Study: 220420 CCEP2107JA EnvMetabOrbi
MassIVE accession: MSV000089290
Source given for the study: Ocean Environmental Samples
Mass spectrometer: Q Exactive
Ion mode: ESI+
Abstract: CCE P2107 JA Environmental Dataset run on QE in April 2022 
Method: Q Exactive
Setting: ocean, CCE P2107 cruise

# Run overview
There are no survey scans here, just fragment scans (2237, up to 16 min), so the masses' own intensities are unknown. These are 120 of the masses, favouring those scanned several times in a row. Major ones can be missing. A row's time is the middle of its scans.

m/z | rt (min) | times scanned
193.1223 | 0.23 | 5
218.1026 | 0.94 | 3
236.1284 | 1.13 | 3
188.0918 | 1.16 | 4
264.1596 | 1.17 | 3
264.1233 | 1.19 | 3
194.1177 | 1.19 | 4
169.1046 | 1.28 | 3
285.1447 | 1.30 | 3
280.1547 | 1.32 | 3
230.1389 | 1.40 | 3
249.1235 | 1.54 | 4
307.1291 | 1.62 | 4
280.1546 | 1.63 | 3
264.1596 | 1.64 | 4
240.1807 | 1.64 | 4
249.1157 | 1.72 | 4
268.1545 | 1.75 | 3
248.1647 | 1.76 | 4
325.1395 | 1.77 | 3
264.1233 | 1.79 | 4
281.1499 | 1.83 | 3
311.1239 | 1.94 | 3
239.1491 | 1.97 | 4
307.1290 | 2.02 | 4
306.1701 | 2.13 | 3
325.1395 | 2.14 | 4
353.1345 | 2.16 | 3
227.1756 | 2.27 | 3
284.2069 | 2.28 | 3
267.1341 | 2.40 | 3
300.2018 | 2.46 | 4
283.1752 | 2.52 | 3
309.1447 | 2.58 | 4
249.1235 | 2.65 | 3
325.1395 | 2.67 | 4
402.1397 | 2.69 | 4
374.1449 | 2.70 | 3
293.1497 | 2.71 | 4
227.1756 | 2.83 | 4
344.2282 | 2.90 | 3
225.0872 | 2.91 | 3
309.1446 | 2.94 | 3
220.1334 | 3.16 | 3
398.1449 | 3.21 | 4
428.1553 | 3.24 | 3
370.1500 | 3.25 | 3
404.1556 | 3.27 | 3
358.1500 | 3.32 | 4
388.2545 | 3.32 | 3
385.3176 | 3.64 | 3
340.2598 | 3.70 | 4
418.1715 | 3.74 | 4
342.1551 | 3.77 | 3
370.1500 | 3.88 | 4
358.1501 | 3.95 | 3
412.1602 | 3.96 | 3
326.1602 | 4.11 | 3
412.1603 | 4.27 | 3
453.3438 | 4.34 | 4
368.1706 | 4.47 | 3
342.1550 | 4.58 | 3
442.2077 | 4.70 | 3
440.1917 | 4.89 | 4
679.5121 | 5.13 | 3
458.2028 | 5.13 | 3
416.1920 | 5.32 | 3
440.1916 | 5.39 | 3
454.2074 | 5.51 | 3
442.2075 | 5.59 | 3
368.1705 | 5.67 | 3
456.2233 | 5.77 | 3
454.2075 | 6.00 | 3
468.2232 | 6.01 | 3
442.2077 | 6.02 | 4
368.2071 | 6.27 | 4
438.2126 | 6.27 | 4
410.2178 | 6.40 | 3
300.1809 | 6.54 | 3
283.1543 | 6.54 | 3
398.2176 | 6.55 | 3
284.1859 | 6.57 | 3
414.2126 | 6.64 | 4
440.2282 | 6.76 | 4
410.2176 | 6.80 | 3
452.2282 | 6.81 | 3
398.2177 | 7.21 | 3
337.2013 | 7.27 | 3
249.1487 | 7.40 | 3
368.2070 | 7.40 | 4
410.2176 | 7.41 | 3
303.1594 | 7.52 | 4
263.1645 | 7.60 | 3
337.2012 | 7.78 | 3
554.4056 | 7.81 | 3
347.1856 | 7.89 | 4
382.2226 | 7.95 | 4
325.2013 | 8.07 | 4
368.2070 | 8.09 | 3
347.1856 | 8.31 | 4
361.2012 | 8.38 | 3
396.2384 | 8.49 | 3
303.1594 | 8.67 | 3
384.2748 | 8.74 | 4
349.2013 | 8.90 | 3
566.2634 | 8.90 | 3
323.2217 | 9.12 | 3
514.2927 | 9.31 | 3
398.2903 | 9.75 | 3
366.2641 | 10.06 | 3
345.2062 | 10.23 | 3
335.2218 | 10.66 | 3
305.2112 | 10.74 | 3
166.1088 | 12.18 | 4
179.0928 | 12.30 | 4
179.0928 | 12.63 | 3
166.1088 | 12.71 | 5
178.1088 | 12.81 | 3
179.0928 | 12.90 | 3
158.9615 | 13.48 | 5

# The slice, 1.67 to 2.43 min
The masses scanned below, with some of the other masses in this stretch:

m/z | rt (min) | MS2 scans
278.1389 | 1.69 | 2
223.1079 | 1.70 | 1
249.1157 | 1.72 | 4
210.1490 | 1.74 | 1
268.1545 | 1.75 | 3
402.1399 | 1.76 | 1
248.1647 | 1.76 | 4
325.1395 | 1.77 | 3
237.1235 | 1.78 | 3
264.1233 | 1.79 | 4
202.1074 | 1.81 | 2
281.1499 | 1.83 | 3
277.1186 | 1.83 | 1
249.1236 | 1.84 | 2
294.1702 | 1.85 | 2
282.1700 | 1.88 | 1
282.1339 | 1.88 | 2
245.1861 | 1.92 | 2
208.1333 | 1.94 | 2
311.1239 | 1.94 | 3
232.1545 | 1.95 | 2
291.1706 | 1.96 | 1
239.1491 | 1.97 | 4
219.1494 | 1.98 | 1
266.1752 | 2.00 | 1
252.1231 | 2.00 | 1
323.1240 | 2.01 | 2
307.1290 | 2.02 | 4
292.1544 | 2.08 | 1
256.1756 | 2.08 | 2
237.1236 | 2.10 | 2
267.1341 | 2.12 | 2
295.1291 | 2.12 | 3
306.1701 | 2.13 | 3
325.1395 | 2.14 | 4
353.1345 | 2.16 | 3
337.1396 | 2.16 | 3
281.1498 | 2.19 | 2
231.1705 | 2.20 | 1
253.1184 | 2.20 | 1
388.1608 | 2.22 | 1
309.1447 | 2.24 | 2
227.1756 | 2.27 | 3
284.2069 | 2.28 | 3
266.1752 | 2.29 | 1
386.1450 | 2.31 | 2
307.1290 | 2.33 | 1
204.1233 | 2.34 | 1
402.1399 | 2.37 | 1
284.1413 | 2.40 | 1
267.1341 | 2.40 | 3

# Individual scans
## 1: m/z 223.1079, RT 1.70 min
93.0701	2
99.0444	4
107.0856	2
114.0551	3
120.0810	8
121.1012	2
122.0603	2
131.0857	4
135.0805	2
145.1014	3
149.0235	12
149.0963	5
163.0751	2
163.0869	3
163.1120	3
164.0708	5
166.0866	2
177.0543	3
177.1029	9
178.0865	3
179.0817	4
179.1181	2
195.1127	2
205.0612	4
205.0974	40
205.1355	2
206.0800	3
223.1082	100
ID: Ion formula C11H15N2O3+; adduct and structure open. Confidence 1.00.
Peaks: 93.0701 C7H9+ | 99.0444 C5H7O2+ | 107.0856 C8H11+ | 114.0551 C5H8NO2+ | 120.0810 C8H10N+ | 122.0603 C7H8NO+ | 131.0857 C10H11+ (CH4N2O3 lost) | 149.0235 C8H5O3+ (C3H10N2 lost) | 149.0963 C10H13O+ (CH2N2O2 lost) | 163.0751 C10H11O2+ (CH4N2O lost) | 163.0869 C9H11N2O+ (C2H4O2 lost) | 164.0708 C9H10NO2+ (C2H5NO lost) | 166.0866 C9H12NO2+ (C2H3NO lost) | 177.0543 C10H9O3+ (CH6N2 lost) | 177.1029 C10H13N2O+ (CH2O2 lost) | 178.0865 C10H12NO2+ (CH3NO lost) | 179.0817 C9H11N2O2+ (C2H4O lost) | 179.1181 C10H15N2O+ (CO2 lost) | 195.1127 C10H15N2O2+ (CO lost) | 205.0974 C11H13N2O2+ (H2O lost) | 223.1082 C11H15N2O3+ (precursor)

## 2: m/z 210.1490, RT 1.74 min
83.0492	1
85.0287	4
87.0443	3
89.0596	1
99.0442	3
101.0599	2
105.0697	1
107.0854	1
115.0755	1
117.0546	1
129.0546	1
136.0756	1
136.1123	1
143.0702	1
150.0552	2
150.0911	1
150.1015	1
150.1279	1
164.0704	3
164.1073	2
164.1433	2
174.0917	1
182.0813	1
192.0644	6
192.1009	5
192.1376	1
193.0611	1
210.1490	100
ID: Ion formula C12H20NO2+; adduct and structure open. Confidence 0.99.
Peaks: 83.0492 C5H7O+ | 85.0287 C4H5O2+ | 87.0443 C4H7O2+ | 99.0442 C5H7O2+ | 101.0599 C5H9O2+ | 105.0697 C8H9+ | 107.0854 C8H11+ | 115.0755 C6H11O2+ (C6H9N lost) | 136.0756 C8H10NO+ (C4H10O lost) | 136.1123 C9H14N+ (C3H6O2 lost) | 150.0911 C9H12NO+ (C3H8O lost) | 150.1279 C10H16N+ (C2H4O2 lost) | 164.1073 C10H14NO+ (C2H6O lost) | 164.1433 C11H18N+ (CH2O2 lost) | 192.1376 C12H18NO+ (H2O lost) | 210.1490 C12H20NO2+ (precursor)

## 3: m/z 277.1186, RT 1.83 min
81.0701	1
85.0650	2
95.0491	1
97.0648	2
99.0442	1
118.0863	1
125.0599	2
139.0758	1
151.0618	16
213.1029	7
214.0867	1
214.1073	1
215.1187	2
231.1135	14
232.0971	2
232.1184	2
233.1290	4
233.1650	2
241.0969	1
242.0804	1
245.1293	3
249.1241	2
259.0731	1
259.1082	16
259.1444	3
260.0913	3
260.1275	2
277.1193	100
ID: Ion formula C14H17N2O4+; adduct and structure open. Confidence 1.00.
Peaks: 81.0701 C6H9+ | 85.0650 C5H9O+ | 95.0491 C6H7O+ | 97.0648 C6H9O+ | 99.0442 C5H7O2+ | 118.0863 C5H12NO2+ | 125.0599 C7H9O2+ | 139.0758 C8H11O2+ | 213.1029 C13H13N2O+ (CH2O2 + H2O lost) | 214.0867 C13H12NO2+ (CH5NO2 lost) | 215.1187 C13H15N2O+ (CH2O3 lost) | 231.1135 C13H15N2O2+ (CH2O2 lost) | 232.0971 C13H14NO3+ (CH3NO lost) | 233.1290 C13H17N2O2+ (CO2 lost) | 241.0969 C14H13N2O2+ (2 H2O lost) | 249.1241 C13H17N2O3+ (CO lost) | 259.1082 C14H15N2O3+ (H2O lost) | 260.0913 C14H14NO4+ (NH3 lost) | 277.1193 C14H17N2O4+ (precursor)

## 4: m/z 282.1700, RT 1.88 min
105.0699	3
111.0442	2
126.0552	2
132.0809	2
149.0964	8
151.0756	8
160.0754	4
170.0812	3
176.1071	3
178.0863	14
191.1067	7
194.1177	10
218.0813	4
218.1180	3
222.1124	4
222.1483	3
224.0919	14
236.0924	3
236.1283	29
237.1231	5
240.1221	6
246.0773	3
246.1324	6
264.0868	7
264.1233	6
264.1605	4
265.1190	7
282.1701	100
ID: Ion formula C15H24NO4+; adduct and structure open. Confidence 1.00.
Peaks: 105.0699 C8H9+ | 111.0442 C6H7O2+ | 126.0552 C6H8NO2+ | 132.0809 C9H10N+ | 149.0964 C10H13O+ | 151.0756 C9H11O2+ | 170.0812 C8H12NO3+ | 176.1071 C11H14NO+ | 178.0863 C10H12NO2+ | 191.1067 C12H15O2+ (C3H9NO2 lost) | 194.1177 C11H16NO2+ (C4H8O2 lost) | 218.1180 C13H16NO2+ | 222.1124 C12H16NO3+ (C3H8O lost) | 222.1483 C13H20NO2+ (C2H4O2 lost) | 224.0919 C11H14NO4+ (C4H10 lost) | 236.1283 C13H18NO3+ (C2H6O lost) | 264.1605 C15H22NO3+ (H2O lost) | 282.1701 C15H24NO4+ (precursor)

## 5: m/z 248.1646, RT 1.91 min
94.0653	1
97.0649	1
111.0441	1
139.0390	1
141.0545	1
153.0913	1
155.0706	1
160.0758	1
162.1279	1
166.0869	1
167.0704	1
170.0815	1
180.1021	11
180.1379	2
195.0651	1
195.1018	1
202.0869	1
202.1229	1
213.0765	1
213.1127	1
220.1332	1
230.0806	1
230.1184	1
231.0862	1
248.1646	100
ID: Ion formula C15H22NO2+; adduct and structure open. Confidence 0.99.
Peaks: 94.0653 C6H8N+ | 97.0649 C6H9O+ | 111.0441 C6H7O2+ | 153.0913 C9H13O2+ (C6H9N lost) | 160.0758 C10H10NO+ (C5H12O lost) | 162.1279 C11H16N+ (C4H6O2 lost) | 166.0869 C9H12NO2+ (C6H10 lost) | 180.1021 C10H14NO2+ (C5H8 lost) | 180.1379 C11H18NO+ (C4H4O lost) | 202.1229 C13H16NO+ (C2H6O lost) | 220.1332 C13H18NO2+ (C2H4 lost) | 248.1646 C15H22NO2+ (precursor)

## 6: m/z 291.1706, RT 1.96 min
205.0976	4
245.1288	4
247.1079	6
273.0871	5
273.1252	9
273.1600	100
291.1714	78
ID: Tentatively Procaterol, CCC(NC(C)C)C(O)c1ccc(O)c2nc(O)ccc12 or a related isomer (C16H22N2O3, [M+H]+). Confidence 0.61.
Chance of each structure for C16H22N2O3 [M+H]+: Procaterol, CCC(NC(C)C)C(O)c1ccc(O)c2nc(O)ccc12 38% | CC1CC23NC4CCN2C(=O)CCC32C(CC(=O)C42)C1O (in silico) 3% | other 59%
Peaks: 247.1079 C13H15N2O3+ (C3H8 lost) | 273.1600 C16H21N2O2+ (H2O lost) | 291.1714 C16H23N2O3+ (precursor)

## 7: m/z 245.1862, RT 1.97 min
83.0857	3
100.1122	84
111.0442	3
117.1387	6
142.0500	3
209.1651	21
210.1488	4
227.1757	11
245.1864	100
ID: Likely formula C12H24N2O3 ([M+H]+, ion C12H25N2O3+). Confidence 0.99.
Chance of each structure for C12H24N2O3 [M+H]+: 6-(6-aminohexylamino)-6-oxohexanoic acid, NCCCCCCNC(=O)CCCCC(=O)O (in silico) 22% | other 78%
Peaks: 100.1122 C6H14N+ | 117.1387 C6H17N2+ | 209.1651 C12H21N2O+ (2 H2O lost) | 210.1488 C12H20NO2+ (H2O + NH3 lost) | 227.1757 C12H23N2O2+ (H2O lost) | 245.1864 C12H25N2O3+ (precursor)

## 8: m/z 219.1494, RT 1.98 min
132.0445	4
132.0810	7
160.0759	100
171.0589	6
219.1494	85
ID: Ion formula C13H19N2O+; adduct and structure open. Confidence 1.00.
Chance of each structure: Cinobufotenine, C[N+](C)(C)CCc1c[nH]c2ccc(O)cc12 as [M]+ 18% | N-despropyl ropinirole, CCCNCCc1cccc2c1CC(=O)N2 as [M+H]+ 3% | other 79%
Peaks: 132.0810 C9H10N+ (C4H9NO lost) | 160.0759 C10H10NO+ (C3H9N lost) | 219.1494 C13H19N2O+ (precursor)

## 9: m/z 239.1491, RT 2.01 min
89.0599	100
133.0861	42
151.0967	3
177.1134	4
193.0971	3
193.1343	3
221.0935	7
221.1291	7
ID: Likely pentaethylene glycol, OCCOCCOCCOCCOCCO (C10H22O6, [M+H]+). A better scan would help confirm this. Confidence 0.73.
Chance of each structure for C10H22O6 [M+H]+: pentaethylene glycol, OCCOCCOCCOCCOCCO 73% | other 27%
Peaks: 89.0599 C4H9O2+ (*CCOCCO)

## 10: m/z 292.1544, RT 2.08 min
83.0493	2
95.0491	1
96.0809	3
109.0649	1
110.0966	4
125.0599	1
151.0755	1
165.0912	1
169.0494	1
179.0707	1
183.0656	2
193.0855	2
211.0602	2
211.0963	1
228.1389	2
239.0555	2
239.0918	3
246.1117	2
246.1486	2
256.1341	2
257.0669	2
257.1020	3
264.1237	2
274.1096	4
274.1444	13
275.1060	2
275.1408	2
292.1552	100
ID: Likely formula C16H21NO4 ([M+H]+, ion C16H22NO4+). Confidence 0.83.
Peaks: 83.0493 C5H7O+ | 95.0491 C6H7O+ | 96.0809 C6H10N+ | 109.0649 C7H9O+ | 110.0966 C7H12N+ | 125.0599 C7H9O2+ | 151.0755 C9H11O2+ | 165.0912 C10H13O2+ | 169.0494 C8H9O4+ | 179.0707 C10H11O3+ | 183.0656 C9H11O4+ | 193.0855 C11H13O3+ (C5H9NO lost) | 211.0963 C11H15O4+ (C5H7N lost) | 228.1389 C15H18NO+ (CH2O2 + H2O lost) | 246.1486 C15H20NO2+ (CH2O2 lost) | 256.1341 C16H18NO2+ (2 H2O lost) | 264.1237 C14H18NO4+ (C2H4 lost) | 274.1444 C16H20NO3+ (H2O lost) | 292.1552 C16H22NO4+ (precursor)

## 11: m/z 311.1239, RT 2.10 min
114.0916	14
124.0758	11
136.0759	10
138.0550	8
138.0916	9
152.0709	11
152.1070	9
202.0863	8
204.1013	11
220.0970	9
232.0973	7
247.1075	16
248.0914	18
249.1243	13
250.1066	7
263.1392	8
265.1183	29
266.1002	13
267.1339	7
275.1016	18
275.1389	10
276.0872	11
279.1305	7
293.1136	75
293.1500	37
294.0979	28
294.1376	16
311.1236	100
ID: Likely formula C14H18N2O6 ([M+H]+, ion C14H19N2O6+). Confidence 0.86.
Peaks: 114.0916 C6H12NO+ | 124.0758 C7H10NO+ | 136.0759 C8H10NO+ | 138.0550 C7H8NO2+ | 138.0916 C8H12NO+ | 152.0709 C8H10NO2+ | 152.1070 C9H14NO+ | 202.0863 C12H12NO2+ | 204.1013 C12H14NO2+ | 220.0970 C12H14NO3+ (C2H5NO3 lost) | 232.0973 C13H14NO3+ (CH5NO3 lost) | 247.1075 C13H15N2O3+ (CH2O2 + H2O lost) | 248.0914 C13H14NO4+ (CH5NO2 lost) | 249.1243 C13H17N2O3+ (CH2O3 lost) | 265.1183 C13H17N2O4+ (CH2O2 lost) | 267.1339 C13H19N2O4+ (CO2 lost) | 276.0872 C14H14NO5+ (H2O + NH3 lost) | 293.1136 C14H17N2O5+ (H2O lost) | 294.0979 C14H16NO6+ (NH3 lost) | 311.1236 C14H19N2O6+ (precursor)

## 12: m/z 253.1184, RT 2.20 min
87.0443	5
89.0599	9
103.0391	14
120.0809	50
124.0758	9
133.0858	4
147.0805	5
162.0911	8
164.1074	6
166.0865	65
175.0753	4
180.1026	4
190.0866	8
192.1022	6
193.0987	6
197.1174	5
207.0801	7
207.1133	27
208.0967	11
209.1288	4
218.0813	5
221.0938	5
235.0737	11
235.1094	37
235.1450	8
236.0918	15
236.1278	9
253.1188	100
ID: Likely formula C12H16N2O4 ([M+H]+, ion C12H17N2O4+). Confidence 0.82.
Peaks: 87.0443 C4H7O2+ | 89.0599 C4H9O2+ | 103.0391 C4H7O3+ | 120.0809 C8H10N+ | 124.0758 C7H10NO+ | 147.0805 C10H11O+ | 162.0911 C10H12NO+ (C2H5NO3 lost) | 164.1074 C10H14NO+ (C2H3NO3 lost) | 166.0865 C9H12NO2+ (C3H5NO2 lost) | 175.0753 C11H11O2+ (CH6N2O2 lost) | 180.1026 C10H14NO2+ (C2H3NO2 lost) | 190.0866 C11H12NO2+ (CH5NO2 lost) | 192.1022 C11H14NO2+ (CH3NO2 lost) | 197.1174 C11H17O3+ (CN2O lost) | 207.1133 C11H15N2O2+ (CH2O2 lost) | 208.0967 C11H14NO3+ (CH3NO lost) | 209.1288 C11H17N2O2+ (CO2 lost) | 218.0813 C12H12NO3+ (H2O + NH3 lost) | 236.0918 C12H14NO4+ (NH3 lost) | 253.1188 C12H17N2O4+ (precursor)

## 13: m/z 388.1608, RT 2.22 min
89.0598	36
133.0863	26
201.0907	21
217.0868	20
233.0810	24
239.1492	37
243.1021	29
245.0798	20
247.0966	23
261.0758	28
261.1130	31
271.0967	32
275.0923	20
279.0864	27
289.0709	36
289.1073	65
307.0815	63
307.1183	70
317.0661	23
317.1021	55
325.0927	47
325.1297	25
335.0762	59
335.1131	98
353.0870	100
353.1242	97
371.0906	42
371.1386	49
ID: Likely formula C17H22O9 ([M+NH4]+, ion C17H26NO9+). Confidence 0.97.
Peaks: 89.0598 C4H9O2+ | 201.0907 C13H13O2+ | 243.1021 C15H15O3+ | 247.0966 C14H15O4+ | 261.0758 C14H13O5+ | 261.1130 C15H17O4+ | 271.0967 C16H15O4+ | 275.0923 C15H15O5+ | 279.0864 C14H15O6+ | 289.0709 C15H13O6+ | 289.1073 C16H17O5+ | 307.0815 C15H15O7+ | 307.1183 C16H19O6+ | 317.1021 C17H17O6+ | 325.0927 C15H17O8+ | 335.1131 C17H19O7+ (2 H2O + NH3 lost) | 353.1242 C17H21O8+ (H2O + NH3 lost)

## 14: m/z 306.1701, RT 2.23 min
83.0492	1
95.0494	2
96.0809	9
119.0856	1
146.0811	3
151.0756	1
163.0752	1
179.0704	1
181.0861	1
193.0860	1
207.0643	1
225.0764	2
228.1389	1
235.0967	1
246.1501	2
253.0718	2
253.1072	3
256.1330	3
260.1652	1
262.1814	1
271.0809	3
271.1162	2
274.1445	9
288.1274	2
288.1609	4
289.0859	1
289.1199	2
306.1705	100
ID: Tentatively COC1CC=C2CCN3CCCC4(O)COC(=O)C=C4C23C1 or a related isomer (C17H23NO4, [M+H]+). Confidence 0.50.
Chance of each structure for C17H23NO4 [M+H]+: COC1CC=C2CCN3CCCC4(O)COC(=O)C=C4C23C1 18% | other 82%
Peaks: 83.0492 C5H7O+ | 95.0494 C6H7O+ | 96.0809 C6H10N+ | 119.0856 C9H11+ | 146.0811 C6H12NO3+ | 151.0756 C9H11O2+ | 163.0752 C10H11O2+ | 179.0704 C10H11O3+ | 181.0861 C10H13O3+ | 193.0860 C11H13O3+ | 228.1389 C15H18NO+ (C2H6O3 lost) | 235.0967 C13H15O4+ (C4H9N lost) | 246.1501 C15H20NO2+ (C2H4O2 lost) | 256.1330 C16H18NO2+ | 260.1652 C16H22NO2+ (CH2O2 lost) | 262.1814 C16H24NO2+ (CO2 lost) | 274.1445 C16H20NO3+ (CH4O lost) | 306.1705 C17H24NO4+ (precursor)

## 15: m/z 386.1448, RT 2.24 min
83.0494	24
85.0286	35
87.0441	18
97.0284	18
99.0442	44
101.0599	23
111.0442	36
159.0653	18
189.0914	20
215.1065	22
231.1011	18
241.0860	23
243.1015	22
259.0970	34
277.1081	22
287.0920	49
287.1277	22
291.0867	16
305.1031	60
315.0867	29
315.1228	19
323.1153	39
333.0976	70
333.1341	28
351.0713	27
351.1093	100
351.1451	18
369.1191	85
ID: Likely formula C17H20O9 ([M+NH4]+, ion C17H24NO9+). Confidence 0.96.
Peaks: 83.0494 C5H7O+ | 85.0286 C4H5O2+ | 87.0441 C4H7O2+ | 97.0284 C5H5O2+ | 99.0442 C5H7O2+ | 101.0599 C5H9O2+ | 111.0442 C6H7O2+ | 159.0653 C7H11O4+ | 189.0914 C12H13O2+ | 215.1065 C14H15O2+ | 231.1011 C14H15O3+ | 241.0860 C15H13O3+ | 243.1015 C15H15O3+ | 259.0970 C15H15O4+ | 277.1081 C15H17O5+ | 287.0920 C16H15O5+ | 291.0867 C15H15O6+ | 305.1031 C16H17O6+ | 315.0867 C17H15O6+ | 333.0976 C17H17O7+ (2 H2O + NH3 lost) | 369.1191 C17H21O9+ (NH3 lost)

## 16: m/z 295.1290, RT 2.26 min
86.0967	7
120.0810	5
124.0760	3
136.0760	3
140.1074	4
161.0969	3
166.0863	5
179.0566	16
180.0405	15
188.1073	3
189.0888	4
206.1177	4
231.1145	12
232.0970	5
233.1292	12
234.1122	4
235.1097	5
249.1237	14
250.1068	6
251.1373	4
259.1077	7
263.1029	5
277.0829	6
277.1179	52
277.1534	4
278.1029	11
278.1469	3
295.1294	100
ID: Tentative composition C14H19N2O5+. Confidence 0.81.
Peaks: 86.0967 C5H12N+ | 120.0810 C8H10N+ | 124.0760 C7H10NO+ | 136.0760 C8H10NO+ | 140.1074 C8H14NO+ | 161.0969 C11H13O+ | 166.0863 C9H12NO2+ | 188.1073 C12H14NO+ | 206.1177 C12H16NO2+ (C2H3NO3 lost) | 232.0970 C13H14NO3+ (CH5NO2 lost) | 233.1292 C13H17N2O2+ (CH2O3 lost) | 234.1122 C13H16NO3+ (CH3NO2 lost) | 249.1237 C13H17N2O3+ (CH2O2 lost) | 250.1068 C13H16NO4+ (CH3NO lost) | 259.1077 C14H15N2O3+ (2 H2O lost) | 263.1029 C13H15N2O4+ (CH4O lost) | 277.1179 C14H17N2O4+ (H2O lost) | 278.1029 C14H16NO5+ (NH3 lost) | 295.1294 C14H19N2O5+ (precursor)

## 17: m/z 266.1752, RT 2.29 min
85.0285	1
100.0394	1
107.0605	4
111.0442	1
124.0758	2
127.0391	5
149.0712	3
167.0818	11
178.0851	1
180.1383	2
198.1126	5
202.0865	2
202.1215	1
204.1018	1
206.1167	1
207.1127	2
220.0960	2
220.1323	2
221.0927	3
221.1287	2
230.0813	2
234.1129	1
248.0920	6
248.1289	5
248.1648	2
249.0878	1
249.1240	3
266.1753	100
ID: Tentative composition C15H24NO3+.

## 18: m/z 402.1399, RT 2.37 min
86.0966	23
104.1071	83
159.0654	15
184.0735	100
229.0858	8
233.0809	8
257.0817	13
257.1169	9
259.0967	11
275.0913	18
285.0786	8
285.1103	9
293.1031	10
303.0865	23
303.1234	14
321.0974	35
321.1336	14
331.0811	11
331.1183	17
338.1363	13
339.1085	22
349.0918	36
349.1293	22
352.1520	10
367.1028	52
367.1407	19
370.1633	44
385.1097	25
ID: Neutral losses: H2O + NH3 to 367.1028. Tentative formulas, best first: C17H24NO10+, score 0.79. If C17H24NO10+: fragments: 367.1028 C17H19O9+, 349.0918 C17H17O8+, 339.1085 C16H19O8+, 331.0811 C17H15O7+, 321.0974 C16H17O7+, 303.0865 C16H15O6+, 293.1031 C15H17O6+, 275.0913 C15H15O5+, 259.0967 C15H15O4+, 257.1169 C16H17O3+, 257.0817 C15H13O4+, 233.0809 C13H13O4+, 229.0858 C14H13O3+, 159.0654 C7H11O4+.

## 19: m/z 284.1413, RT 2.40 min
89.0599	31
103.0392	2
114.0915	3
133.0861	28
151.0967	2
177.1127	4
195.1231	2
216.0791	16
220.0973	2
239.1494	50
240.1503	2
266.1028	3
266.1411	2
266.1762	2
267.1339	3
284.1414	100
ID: Neutral losses: C5H8 to 216.0791. Low-mass fragments fit 114.0915 C6H12NO+, 89.0599 C4H9O2+. Possible markers: 89.0599 (polyethylene glycol unit).

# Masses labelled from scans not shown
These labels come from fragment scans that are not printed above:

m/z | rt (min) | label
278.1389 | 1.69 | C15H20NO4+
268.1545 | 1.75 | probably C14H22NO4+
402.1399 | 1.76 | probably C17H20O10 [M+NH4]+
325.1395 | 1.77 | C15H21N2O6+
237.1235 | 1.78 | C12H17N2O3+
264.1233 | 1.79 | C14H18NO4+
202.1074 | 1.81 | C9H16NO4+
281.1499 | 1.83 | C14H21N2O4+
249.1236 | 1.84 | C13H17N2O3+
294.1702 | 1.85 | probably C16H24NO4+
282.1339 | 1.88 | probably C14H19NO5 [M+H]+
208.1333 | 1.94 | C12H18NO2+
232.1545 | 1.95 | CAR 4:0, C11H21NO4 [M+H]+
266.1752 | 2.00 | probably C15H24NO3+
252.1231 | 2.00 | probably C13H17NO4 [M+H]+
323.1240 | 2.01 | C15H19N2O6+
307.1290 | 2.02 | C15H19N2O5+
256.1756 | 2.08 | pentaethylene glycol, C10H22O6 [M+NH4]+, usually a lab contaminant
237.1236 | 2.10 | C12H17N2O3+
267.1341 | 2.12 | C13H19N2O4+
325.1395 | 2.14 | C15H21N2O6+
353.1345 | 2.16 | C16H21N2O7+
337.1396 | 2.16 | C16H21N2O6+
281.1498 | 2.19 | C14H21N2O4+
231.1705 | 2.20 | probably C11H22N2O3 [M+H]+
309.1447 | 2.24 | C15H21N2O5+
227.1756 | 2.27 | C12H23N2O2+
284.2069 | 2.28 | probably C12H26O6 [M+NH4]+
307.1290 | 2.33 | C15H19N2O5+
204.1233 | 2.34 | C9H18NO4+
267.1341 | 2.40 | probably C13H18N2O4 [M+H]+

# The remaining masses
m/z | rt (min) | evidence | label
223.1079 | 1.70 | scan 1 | C11H15N2O3+
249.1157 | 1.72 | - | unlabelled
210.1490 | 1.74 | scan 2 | C12H20NO2+
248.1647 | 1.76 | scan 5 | C15H22NO2+
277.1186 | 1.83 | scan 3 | C14H17N2O4+
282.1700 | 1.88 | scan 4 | C15H24NO4+
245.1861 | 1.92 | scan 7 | probably C12H24N2O3 [M+H]+
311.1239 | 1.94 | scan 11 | probably C14H18N2O6 [M+H]+
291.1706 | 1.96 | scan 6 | tentatively Procaterol or an isomer, C16H22N2O3 [M+H]+
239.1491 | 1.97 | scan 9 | likely pentaethylene glycol, C10H22O6 [M+H]+, usually a lab contaminant
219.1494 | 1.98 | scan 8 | C13H19N2O+
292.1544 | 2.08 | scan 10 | probably C16H21NO4 [M+H]+
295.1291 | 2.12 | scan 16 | tentatively C14H19N2O5+
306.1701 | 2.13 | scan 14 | tentatively COC1CC=C2CCN3CCCC4(O)COC(=O)C=C4C23C1 or an isomer, C17H23NO4 [M+H]+
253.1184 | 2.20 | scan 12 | probably C12H16N2O4 [M+H]+
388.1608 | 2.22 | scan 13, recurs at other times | probably C17H22O9 [M+NH4]+ (perhaps background, or a peak's tail)
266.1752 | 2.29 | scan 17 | tentatively C15H24NO3+
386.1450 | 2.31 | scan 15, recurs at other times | probably C17H20O9 [M+NH4]+ (perhaps background, or a peak's tail)
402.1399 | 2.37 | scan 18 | unlabelled
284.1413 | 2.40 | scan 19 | unlabelled